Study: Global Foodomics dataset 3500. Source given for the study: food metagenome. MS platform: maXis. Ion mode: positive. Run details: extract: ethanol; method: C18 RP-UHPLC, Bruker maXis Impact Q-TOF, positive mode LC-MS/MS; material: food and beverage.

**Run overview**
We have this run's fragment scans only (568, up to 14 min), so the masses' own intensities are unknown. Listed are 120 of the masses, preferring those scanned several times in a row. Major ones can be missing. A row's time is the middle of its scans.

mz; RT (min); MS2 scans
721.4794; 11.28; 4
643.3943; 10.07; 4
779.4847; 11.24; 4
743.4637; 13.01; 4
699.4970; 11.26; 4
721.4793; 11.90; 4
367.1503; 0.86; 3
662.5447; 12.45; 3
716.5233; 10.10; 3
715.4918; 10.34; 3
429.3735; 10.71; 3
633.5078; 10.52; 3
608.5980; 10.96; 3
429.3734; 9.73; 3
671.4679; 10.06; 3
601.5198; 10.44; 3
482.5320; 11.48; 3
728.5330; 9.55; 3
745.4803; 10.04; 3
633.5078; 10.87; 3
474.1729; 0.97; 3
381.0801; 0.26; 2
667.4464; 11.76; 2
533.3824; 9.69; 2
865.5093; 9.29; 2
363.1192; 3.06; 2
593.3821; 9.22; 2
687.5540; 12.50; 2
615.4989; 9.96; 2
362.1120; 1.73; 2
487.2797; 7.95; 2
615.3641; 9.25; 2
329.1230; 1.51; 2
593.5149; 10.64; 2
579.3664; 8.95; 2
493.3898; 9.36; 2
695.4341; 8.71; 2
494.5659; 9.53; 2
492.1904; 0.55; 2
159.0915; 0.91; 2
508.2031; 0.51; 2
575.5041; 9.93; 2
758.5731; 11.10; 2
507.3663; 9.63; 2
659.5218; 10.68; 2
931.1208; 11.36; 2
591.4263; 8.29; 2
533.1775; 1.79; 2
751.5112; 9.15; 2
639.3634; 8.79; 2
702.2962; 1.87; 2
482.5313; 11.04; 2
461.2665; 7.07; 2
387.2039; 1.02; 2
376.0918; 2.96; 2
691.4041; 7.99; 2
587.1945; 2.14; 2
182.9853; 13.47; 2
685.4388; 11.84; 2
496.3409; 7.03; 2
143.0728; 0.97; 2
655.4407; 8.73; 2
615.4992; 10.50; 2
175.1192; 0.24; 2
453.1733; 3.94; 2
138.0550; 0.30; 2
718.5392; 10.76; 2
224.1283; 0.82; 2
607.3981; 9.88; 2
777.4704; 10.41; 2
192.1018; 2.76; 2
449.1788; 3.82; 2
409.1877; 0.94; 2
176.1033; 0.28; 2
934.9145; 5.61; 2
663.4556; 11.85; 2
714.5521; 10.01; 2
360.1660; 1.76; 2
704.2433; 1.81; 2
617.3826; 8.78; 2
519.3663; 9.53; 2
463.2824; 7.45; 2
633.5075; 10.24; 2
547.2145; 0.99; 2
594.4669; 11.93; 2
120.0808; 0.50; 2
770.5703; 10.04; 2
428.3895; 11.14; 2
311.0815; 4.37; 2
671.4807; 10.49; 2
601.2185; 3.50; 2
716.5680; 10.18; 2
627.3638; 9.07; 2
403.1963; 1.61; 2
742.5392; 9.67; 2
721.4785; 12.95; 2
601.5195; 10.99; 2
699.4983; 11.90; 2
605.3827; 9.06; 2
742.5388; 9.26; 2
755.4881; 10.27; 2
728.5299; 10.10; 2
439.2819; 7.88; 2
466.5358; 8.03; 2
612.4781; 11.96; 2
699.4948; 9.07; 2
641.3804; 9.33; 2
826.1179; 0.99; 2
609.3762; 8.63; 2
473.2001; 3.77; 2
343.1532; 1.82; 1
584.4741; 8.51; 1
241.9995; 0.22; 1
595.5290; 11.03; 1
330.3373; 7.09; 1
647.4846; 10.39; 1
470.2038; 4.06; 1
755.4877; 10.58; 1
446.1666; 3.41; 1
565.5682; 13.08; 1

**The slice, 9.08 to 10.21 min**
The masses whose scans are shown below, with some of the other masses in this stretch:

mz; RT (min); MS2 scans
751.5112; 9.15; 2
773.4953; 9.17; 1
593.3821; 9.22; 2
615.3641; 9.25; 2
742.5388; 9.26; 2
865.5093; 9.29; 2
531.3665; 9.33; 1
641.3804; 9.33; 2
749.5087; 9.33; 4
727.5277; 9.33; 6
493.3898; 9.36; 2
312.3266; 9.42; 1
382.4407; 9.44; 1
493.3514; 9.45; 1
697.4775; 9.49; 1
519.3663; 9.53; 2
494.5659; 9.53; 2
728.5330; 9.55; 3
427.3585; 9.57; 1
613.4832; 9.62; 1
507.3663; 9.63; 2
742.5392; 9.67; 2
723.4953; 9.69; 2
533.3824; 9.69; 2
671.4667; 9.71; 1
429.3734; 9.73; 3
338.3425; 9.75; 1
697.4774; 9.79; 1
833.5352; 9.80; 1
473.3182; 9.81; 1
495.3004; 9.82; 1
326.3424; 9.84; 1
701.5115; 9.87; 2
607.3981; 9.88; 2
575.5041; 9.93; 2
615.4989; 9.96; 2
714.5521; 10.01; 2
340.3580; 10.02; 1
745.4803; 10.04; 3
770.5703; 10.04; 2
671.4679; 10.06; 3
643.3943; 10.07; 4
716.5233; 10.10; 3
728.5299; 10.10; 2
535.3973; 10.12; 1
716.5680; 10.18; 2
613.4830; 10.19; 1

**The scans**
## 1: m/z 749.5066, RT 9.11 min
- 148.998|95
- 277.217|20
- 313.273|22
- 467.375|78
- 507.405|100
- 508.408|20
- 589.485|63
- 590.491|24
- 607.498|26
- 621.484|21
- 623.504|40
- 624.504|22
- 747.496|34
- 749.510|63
Best ion formula, uncertain: C41H75NaO8P+. A better scan would help confirm this. (p = 0.76).
Peak assignments:
  148.998 = C2H7NaO4P+
  277.217 = C18H29O2+
  313.273 = C19H37O3+
  467.375 = C28H51O5+
  623.504 = C34H72O7P+
  749.510 = C41H75NaO8P+ precursor

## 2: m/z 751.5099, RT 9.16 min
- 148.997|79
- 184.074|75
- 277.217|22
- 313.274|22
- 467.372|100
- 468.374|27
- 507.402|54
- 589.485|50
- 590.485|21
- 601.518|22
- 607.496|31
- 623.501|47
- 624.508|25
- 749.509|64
Unassigned.

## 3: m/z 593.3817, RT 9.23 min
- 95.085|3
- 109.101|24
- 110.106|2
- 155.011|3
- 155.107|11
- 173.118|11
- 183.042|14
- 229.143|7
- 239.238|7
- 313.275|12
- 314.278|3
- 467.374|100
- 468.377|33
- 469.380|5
Ion C30H58O9P+, likely [M+H]+ of C30H57O9P; structure open. (p = 0.83).
Peak assignments:
  109.101 = C8H13+
  155.107 = C9H15O2+
  173.118 = C9H17O3+
  183.042 = C5H12O5P+
  229.143 = C12H21O4+
  239.238 = C16H31O+
  313.275 = C19H37O3+
  467.374 = C28H51O5+
Ranked candidates for C30H57O9P [M+H]+:
  CCCCCCCCCCCCCCCC(=O)OCC(COP(=O)(O)OCC)OC(=O)CCCCCCCC=O (in silico): 0.20
  other: 0.80

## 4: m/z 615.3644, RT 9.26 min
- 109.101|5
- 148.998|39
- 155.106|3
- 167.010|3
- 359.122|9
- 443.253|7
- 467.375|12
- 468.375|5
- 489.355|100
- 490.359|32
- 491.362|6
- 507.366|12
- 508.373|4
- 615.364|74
Appears at about the same time as scan 3, and the two masses fit one molecule, C30H57O9P, as [M+H]+ there and [M+Na]+ here. That would make the ion C30H57NaO9P+.
Peak assignments:
  109.101 = C8H13+
  148.998 = C2H7NaO4P+
  359.122 = C14H25NaO7P+
  443.253 = C21H41NaO6P+
  467.375 = C28H51O5+
  489.355 = C28H50NaO5+
  615.364 = C30H57NaO9P+ precursor
Ranked candidates for C30H57O9P [M+Na]+:
  CCCCCCCCCCCCCCCC(=O)OCC(COP(=O)(O)OCC)OC(=O)CCCCCCCC=O (in silico): 0.20
  other: 0.80

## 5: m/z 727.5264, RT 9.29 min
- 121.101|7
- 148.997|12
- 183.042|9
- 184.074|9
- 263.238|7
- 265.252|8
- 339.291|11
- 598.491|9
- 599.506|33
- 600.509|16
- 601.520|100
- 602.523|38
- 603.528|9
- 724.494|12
[M+H]+ of C41H75O8P; a weak lead is CCCCCC=CCC=CCCCCCCCC(=O)OC(COC(=O)CCCCCCCC=CCCCCCCCC)COP(=O)(O)OCC or something close to it. (p = 0.60).
Peak assignments:
  121.101 = C9H13+
  183.042 = C5H12O5P+
  263.238 = C18H31O+
  265.252 = C18H33O+
  599.506 = C39H67O4+
  601.520 = C39H69O4+

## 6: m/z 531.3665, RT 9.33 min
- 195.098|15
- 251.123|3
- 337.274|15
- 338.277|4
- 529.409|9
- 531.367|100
Best ion formula, uncertain: C30H52NaO6+.
Peak assignments:
  195.098 = C9H16NaO3+
  337.274 = C21H37O3+
  531.367 = C30H52NaO6+ precursor

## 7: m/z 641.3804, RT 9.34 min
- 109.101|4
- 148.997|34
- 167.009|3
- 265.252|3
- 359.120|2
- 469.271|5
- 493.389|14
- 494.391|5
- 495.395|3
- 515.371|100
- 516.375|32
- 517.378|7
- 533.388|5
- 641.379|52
Best ion formula, uncertain: C32H59NaO9P+. Another ion of the same compound would help confirm this. (p = 0.55).
Peak assignments:
  109.101 = C8H13+
  148.997 = C2H7NaO4P+
  493.389 = C30H53O5+
  641.379 = C32H59NaO9P+ precursor

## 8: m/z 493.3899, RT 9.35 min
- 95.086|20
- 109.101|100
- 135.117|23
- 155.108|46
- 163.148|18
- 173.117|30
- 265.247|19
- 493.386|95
Best ion formula, uncertain: C30H53O5+. (p = 0.73).
Peak assignments:
  95.086 = C7H11+
  109.101 = C8H13+
  135.117 = C10H15+
  155.108 = C9H15O2+
  163.148 = C12H19+
  173.117 = C9H17O3+
  493.386 = C30H53O5+ precursor

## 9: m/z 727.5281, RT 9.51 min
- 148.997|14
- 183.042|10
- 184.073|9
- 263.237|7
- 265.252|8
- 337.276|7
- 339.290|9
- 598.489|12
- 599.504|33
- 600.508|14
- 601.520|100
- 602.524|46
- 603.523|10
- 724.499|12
[M+H]+ of C41H75O8P; a weak lead is CCCCCC=CCC=CCCCCCCCC(=O)OC(COC(=O)CCCCCCCC=CCCCCCCCC)COP(=O)(O)OCC or something close to it. (p = 0.60).
Peak assignments:
  183.042 = C5H12O5P+
  263.237 = C18H31O+
  265.252 = C18H33O+
  339.290 = C21H39O3+
  599.504 = C39H67O4+
  601.520 = C39H69O4+

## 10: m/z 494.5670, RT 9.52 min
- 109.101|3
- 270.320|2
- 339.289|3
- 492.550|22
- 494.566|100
Ion formula C34H72N+; adduct and structure open.

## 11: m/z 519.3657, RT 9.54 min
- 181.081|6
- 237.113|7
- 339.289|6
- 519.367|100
Best ion formula, uncertain: C29H52NaO6+. Another ion of the same compound would help confirm this. (p = 0.52).
Peak assignments:
  237.113 = C13H17O4+
  519.367 = C29H52NaO6+ precursor

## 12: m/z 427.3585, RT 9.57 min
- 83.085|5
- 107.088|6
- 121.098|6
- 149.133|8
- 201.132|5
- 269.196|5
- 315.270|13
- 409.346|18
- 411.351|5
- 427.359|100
Best ion formula, uncertain: C29H47O2+.

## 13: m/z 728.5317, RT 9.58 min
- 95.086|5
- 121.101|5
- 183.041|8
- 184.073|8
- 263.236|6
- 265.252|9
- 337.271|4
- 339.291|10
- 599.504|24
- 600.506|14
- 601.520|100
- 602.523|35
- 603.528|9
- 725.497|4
[M+H]+ of C41H75O8P; a weak lead is CCCCCC=CCC=CCCCCCCCC(=O)OC(COC(=O)CCCCCCCC=CCCCCCCCC)COP(=O)(O)OCC or something close to it. The selected precursor is its M+1 isotope peak. (p = 0.53)

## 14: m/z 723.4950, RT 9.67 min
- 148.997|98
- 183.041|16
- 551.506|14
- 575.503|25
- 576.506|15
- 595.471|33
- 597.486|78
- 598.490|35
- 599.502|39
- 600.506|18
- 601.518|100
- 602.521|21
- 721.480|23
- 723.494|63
Ion C39H73NaO8P+, likely [M+Na]+ of C39H73O8P; structure open. Another ion of the same compound would help confirm this. (p = 0.72).
Peak assignments:
  148.997 = C2H7NaO4P+
  551.506 = C35H67O4+
  599.502 = C37H68NaO4+
  601.518 = C37H70NaO4+
  723.494 = C39H73NaO8P+ precursor

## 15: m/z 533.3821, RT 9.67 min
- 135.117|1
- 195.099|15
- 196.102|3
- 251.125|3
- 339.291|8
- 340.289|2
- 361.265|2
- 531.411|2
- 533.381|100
Ion C30H54NaO6+, likely [M+Na]+ of C30H54O6; structure open. (p = 0.84).
Peak assignments:
  135.117 = C10H15+
  195.099 = C9H16NaO3+
  251.125 = C12H20NaO4+
  339.291 = C21H39O3+
  533.381 = C30H54NaO6+ precursor

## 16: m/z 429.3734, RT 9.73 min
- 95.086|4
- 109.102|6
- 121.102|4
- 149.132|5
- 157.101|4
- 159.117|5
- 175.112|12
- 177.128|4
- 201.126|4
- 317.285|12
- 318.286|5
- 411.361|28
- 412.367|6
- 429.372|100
Ion C29H49O2+, likely [M+H]+ of C29H48O2; structure open. (p = 0.77).
Peak assignments:
  95.086 = C7H11+
  109.102 = C8H13+
  149.132 = C11H17+
  157.101 = C12H13+
  159.117 = C12H15+
  175.112 = C12H15O+
  177.128 = C12H17O+
  317.285 = C22H37O+
  411.361 = C29H47O+ (H2O lost)
  429.372 = C29H49O2+ precursor
Ranked candidates for C29H48O2 [M+H]+:
  CCC(CCC(C)C1CCC2C3C(=O)C=C4CC(O)CCC4(C)C3CCC12C)C(C)C: 0.12
  CCC(CCC(C)C1CCC2C3C(C=O)=C4CC(O)CCC4(C)C3CCC12C)C(C)C: 0.08
  Stigmastane-3,6-dione, CCC(CCC(C)C1CCC2C3CC(=O)C4CC(=O)CCC4(C)C3CCC12C)C(C)C: 0.04
  other: 0.76

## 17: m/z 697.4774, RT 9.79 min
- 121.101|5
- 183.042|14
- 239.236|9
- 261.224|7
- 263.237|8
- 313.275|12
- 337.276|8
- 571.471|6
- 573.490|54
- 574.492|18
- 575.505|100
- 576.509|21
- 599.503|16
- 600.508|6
Ion C39H70O8P+, likely [M+H]+ of C39H69O8P; structure open. A better scan would help confirm this. (p = 0.76).
Peak assignments:
  121.101 = C9H13+
  183.042 = C5H12O5P+
  239.236 = C16H31O+
  263.237 = C18H31O+
  313.275 = C19H37O3+
  571.471 = C37H63O4+
  573.490 = C37H65O4+
  575.505 = C37H67O4+
  599.503 = C39H67O4+ (H3PO4 lost)

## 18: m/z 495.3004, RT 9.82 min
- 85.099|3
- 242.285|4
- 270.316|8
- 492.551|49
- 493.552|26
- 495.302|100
Best ion formula, uncertain: C33H39N2O2+. A better scan would help confirm this.

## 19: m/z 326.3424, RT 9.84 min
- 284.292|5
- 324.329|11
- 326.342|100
Ion formula C21H44NO+; adduct and structure open. A better scan would help confirm this.

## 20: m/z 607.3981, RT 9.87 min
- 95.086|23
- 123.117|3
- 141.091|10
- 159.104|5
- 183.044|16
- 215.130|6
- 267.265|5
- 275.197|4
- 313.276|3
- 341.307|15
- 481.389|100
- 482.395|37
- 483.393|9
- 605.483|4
Best ion formula, uncertain: C31H60O9P+. (p = 0.67).
Peak assignments:
  95.086 = C7H11+
  141.091 = C8H13O2+
  183.044 = C12H7O2+
  481.389 = C29H53O5+
Ranked candidates for C31H59O9P [M+H]+:
  CCCCCCCCCCCCCCCCCC(=O)OCC(COP(=O)(O)OCC)OC(=O)CCCCCCC=O (in silico): 0.18
  other: 0.82

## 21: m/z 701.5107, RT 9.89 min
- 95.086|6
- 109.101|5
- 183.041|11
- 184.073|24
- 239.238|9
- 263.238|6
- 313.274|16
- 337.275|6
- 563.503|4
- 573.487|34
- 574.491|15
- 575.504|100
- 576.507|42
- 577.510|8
[M+H]+ of C39H73O8P; a weak lead is 1-palmitoyl-2-linoleoyl-glycero-3-phosphoethanol, CCCCCC=CCC=CCCCCCCCC(=O)OC(COC(=O)CCCCCCCCCCCCCCC)COP(=O)(O)OCC or something close to it. (p = 0.55). Class: Glycerophospholipids.
Peak assignments:
  95.086 = C7H11+
  109.101 = C8H13+
  183.041 = C5H12O5P+
  239.238 = C16H31O+
  263.238 = C18H31O+
  313.274 = C19H37O3+
  337.275 = C21H37O3+
  563.503 = C36H67O4+
  573.487 = C37H65O4+
  575.504 = C37H67O4+

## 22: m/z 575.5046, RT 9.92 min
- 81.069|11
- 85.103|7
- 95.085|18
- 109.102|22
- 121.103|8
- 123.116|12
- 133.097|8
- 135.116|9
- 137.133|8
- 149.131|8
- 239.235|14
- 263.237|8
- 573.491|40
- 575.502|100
Best ion formula, uncertain: C37H67O4+. This spectrum alone may not be enough to confirm it.

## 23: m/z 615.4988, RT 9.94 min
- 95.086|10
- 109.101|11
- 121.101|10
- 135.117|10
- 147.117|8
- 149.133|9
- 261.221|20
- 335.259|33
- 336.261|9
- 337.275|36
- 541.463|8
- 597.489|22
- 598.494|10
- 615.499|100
Ion formula C39H67O5+; adduct and structure open. (p = 1.00).
Peak assignments:
  95.086 = C7H11+
  109.101 = C8H13+
  121.101 = C9H13+
  135.117 = C10H15+
  147.117 = C11H15+
  149.133 = C11H17+
  261.221 = C18H29O+
  335.259 = C21H35O3+
  337.275 = C21H37O3+
  541.463 = C36H61O3+ (C3H6O2 lost)
  597.489 = C39H65O4+ (H2O lost)
  615.499 = C39H67O5+ precursor

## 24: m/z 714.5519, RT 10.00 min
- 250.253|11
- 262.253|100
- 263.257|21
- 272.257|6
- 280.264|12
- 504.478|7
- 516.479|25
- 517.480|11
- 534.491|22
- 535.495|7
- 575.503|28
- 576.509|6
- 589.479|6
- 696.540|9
Tentatively the lipid HexCer 34:2;O3 (C40H75NO9, [M+H]+). (p = 0.52).
Peak assignments:
  250.253 = C17H32N+
  262.253 = C18H32N+
  272.257 = C16H34NO2+
  280.264 = C18H34NO+
  504.478 = C33H62NO2+
  516.479 = C34H62NO2+
  534.491 = C34H64NO3+
  575.503 = C37H67O4+
  696.540 = C40H74NO8+ (H2O lost)

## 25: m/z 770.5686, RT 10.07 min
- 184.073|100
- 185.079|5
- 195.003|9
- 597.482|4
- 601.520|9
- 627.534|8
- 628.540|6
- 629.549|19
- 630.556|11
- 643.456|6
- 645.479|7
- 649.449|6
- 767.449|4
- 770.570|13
Ion formula C43H81NO8P+; adduct and structure open. (p = 1.00).
Peak assignments:
  184.073 = C5H15NO4P+
  601.520 = C39H69O4+
  627.534 = C41H71O4+
  628.540 = C37H75NO4P+
  629.549 = C41H73O4+
  630.556 = C37H77NO4P+
  770.570 = C43H81NO8P+ precursor

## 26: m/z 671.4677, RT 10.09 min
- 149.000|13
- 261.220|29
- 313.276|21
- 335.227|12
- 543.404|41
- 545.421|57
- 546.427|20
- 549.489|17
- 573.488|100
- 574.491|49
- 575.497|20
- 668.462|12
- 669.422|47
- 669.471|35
Ion C37H68O8P+, likely [M+H]+ of C37H67O8P; structure open. A better scan would help confirm this. (p = 0.77).
Peak assignments:
  149.000 = C4H6O4P+
  261.220 = C18H29O+
  545.421 = C34H57O5+
  549.489 = C35H65O4+
  573.488 = C37H65O4+ (H3PO4 lost)

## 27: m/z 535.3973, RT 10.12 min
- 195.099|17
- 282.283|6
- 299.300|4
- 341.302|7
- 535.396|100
Best ion formula, uncertain: C30H56NaO6+. (p = 0.63).
Peak assignments:
  195.099 = C9H16NaO3+
  535.396 = C30H56NaO6+ precursor

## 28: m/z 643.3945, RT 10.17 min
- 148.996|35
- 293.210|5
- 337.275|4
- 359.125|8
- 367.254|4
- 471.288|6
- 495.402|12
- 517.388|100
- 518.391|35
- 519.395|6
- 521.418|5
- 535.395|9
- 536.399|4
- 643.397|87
Best ion formula, uncertain: C32H61NaO9P+. (p = 0.62).
Peak assignments:
  293.210 = C18H29O3+
  337.275 = C21H37O3+
  359.125 = C14H25NaO7P+
  471.288 = C25H44O6P+
  495.402 = C28H56NaO5+
  517.388 = C30H54NaO5+
  521.418 = C30H58NaO5+
  535.395 = C30H56NaO6+
  643.397 = C32H61NaO9P+ precursor

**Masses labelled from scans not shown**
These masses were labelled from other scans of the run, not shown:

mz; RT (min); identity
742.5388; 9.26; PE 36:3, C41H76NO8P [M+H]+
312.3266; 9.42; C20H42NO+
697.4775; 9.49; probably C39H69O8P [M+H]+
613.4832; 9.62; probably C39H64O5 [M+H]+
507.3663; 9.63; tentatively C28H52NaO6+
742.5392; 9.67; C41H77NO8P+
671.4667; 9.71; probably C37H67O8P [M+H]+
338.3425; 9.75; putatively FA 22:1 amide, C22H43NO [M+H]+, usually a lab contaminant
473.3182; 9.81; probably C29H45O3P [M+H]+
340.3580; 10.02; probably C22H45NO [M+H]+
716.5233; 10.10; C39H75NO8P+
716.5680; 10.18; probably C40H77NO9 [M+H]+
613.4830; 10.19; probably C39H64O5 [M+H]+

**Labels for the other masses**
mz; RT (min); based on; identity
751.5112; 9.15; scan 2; no label
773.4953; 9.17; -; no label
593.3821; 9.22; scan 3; probably C30H57O9P [M+H]+
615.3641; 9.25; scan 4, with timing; probably [M+Na]+ of the molecule that gives 593.3821 (C30H57O9P)
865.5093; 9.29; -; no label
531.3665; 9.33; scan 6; tentatively C30H52NaO6+
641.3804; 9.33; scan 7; tentatively C32H59NaO9P+
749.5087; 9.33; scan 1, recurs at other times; tentatively C41H75NaO8P+ (perhaps background, or a peak's tail)
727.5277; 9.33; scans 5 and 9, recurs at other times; tentatively CCCCCC=CCC=CCCCCCCCC(=O)OC(COC(=O)CCCCCCCC=CCCCCCCCC)COP(=O)(O)OCC or an isomer, C41H75O8P [M+H]+ (perhaps background, or a peak's tail)
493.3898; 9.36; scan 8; tentatively C30H53O5+
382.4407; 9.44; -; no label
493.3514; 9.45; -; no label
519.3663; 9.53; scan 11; tentatively C29H52NaO6+
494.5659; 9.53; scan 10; probably C34H72N+
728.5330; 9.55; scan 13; perhaps an isotope peak of C41H76O8P+
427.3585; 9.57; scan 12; tentatively C29H47O2+
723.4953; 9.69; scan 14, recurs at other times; probably C39H73O8P [M+Na]+ (perhaps background, or a peak's tail)
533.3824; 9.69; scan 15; probably C30H54O6 [M+Na]+
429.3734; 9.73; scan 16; probably C29H48O2 [M+H]+
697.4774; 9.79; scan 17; probably C39H69O8P [M+H]+
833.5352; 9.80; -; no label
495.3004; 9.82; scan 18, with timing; tentatively C33H39N2O2+, though it may just be [M+Na]+ of the molecule that gives 473.3182 (C29H45O3P)
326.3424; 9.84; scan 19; probably C21H44NO+
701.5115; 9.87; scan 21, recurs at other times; tentatively 1-palmitoyl-2-linoleoyl-glycero-3-phosphoethanol or an isomer, C39H73O8P [M+H]+ (perhaps background, or a peak's tail)
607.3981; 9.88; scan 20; tentatively C31H60O9P+
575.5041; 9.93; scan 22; tentatively C37H67O4+
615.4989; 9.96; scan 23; C39H67O5+
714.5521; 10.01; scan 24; tentatively HexCer 34:2;O3, C40H75NO9 [M+H]+
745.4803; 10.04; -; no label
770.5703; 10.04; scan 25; C43H81NO8P+
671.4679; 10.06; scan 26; probably C37H67O8P [M+H]+
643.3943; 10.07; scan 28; tentatively C32H61NaO9P+
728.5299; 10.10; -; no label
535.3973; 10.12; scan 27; tentatively C30H56NaO6+

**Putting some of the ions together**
- At 9.22 min, 2 masses probably come from one molecule, C30H57O9P: 593.3821 [M+H]+ and 615.3641 [M+Na]+.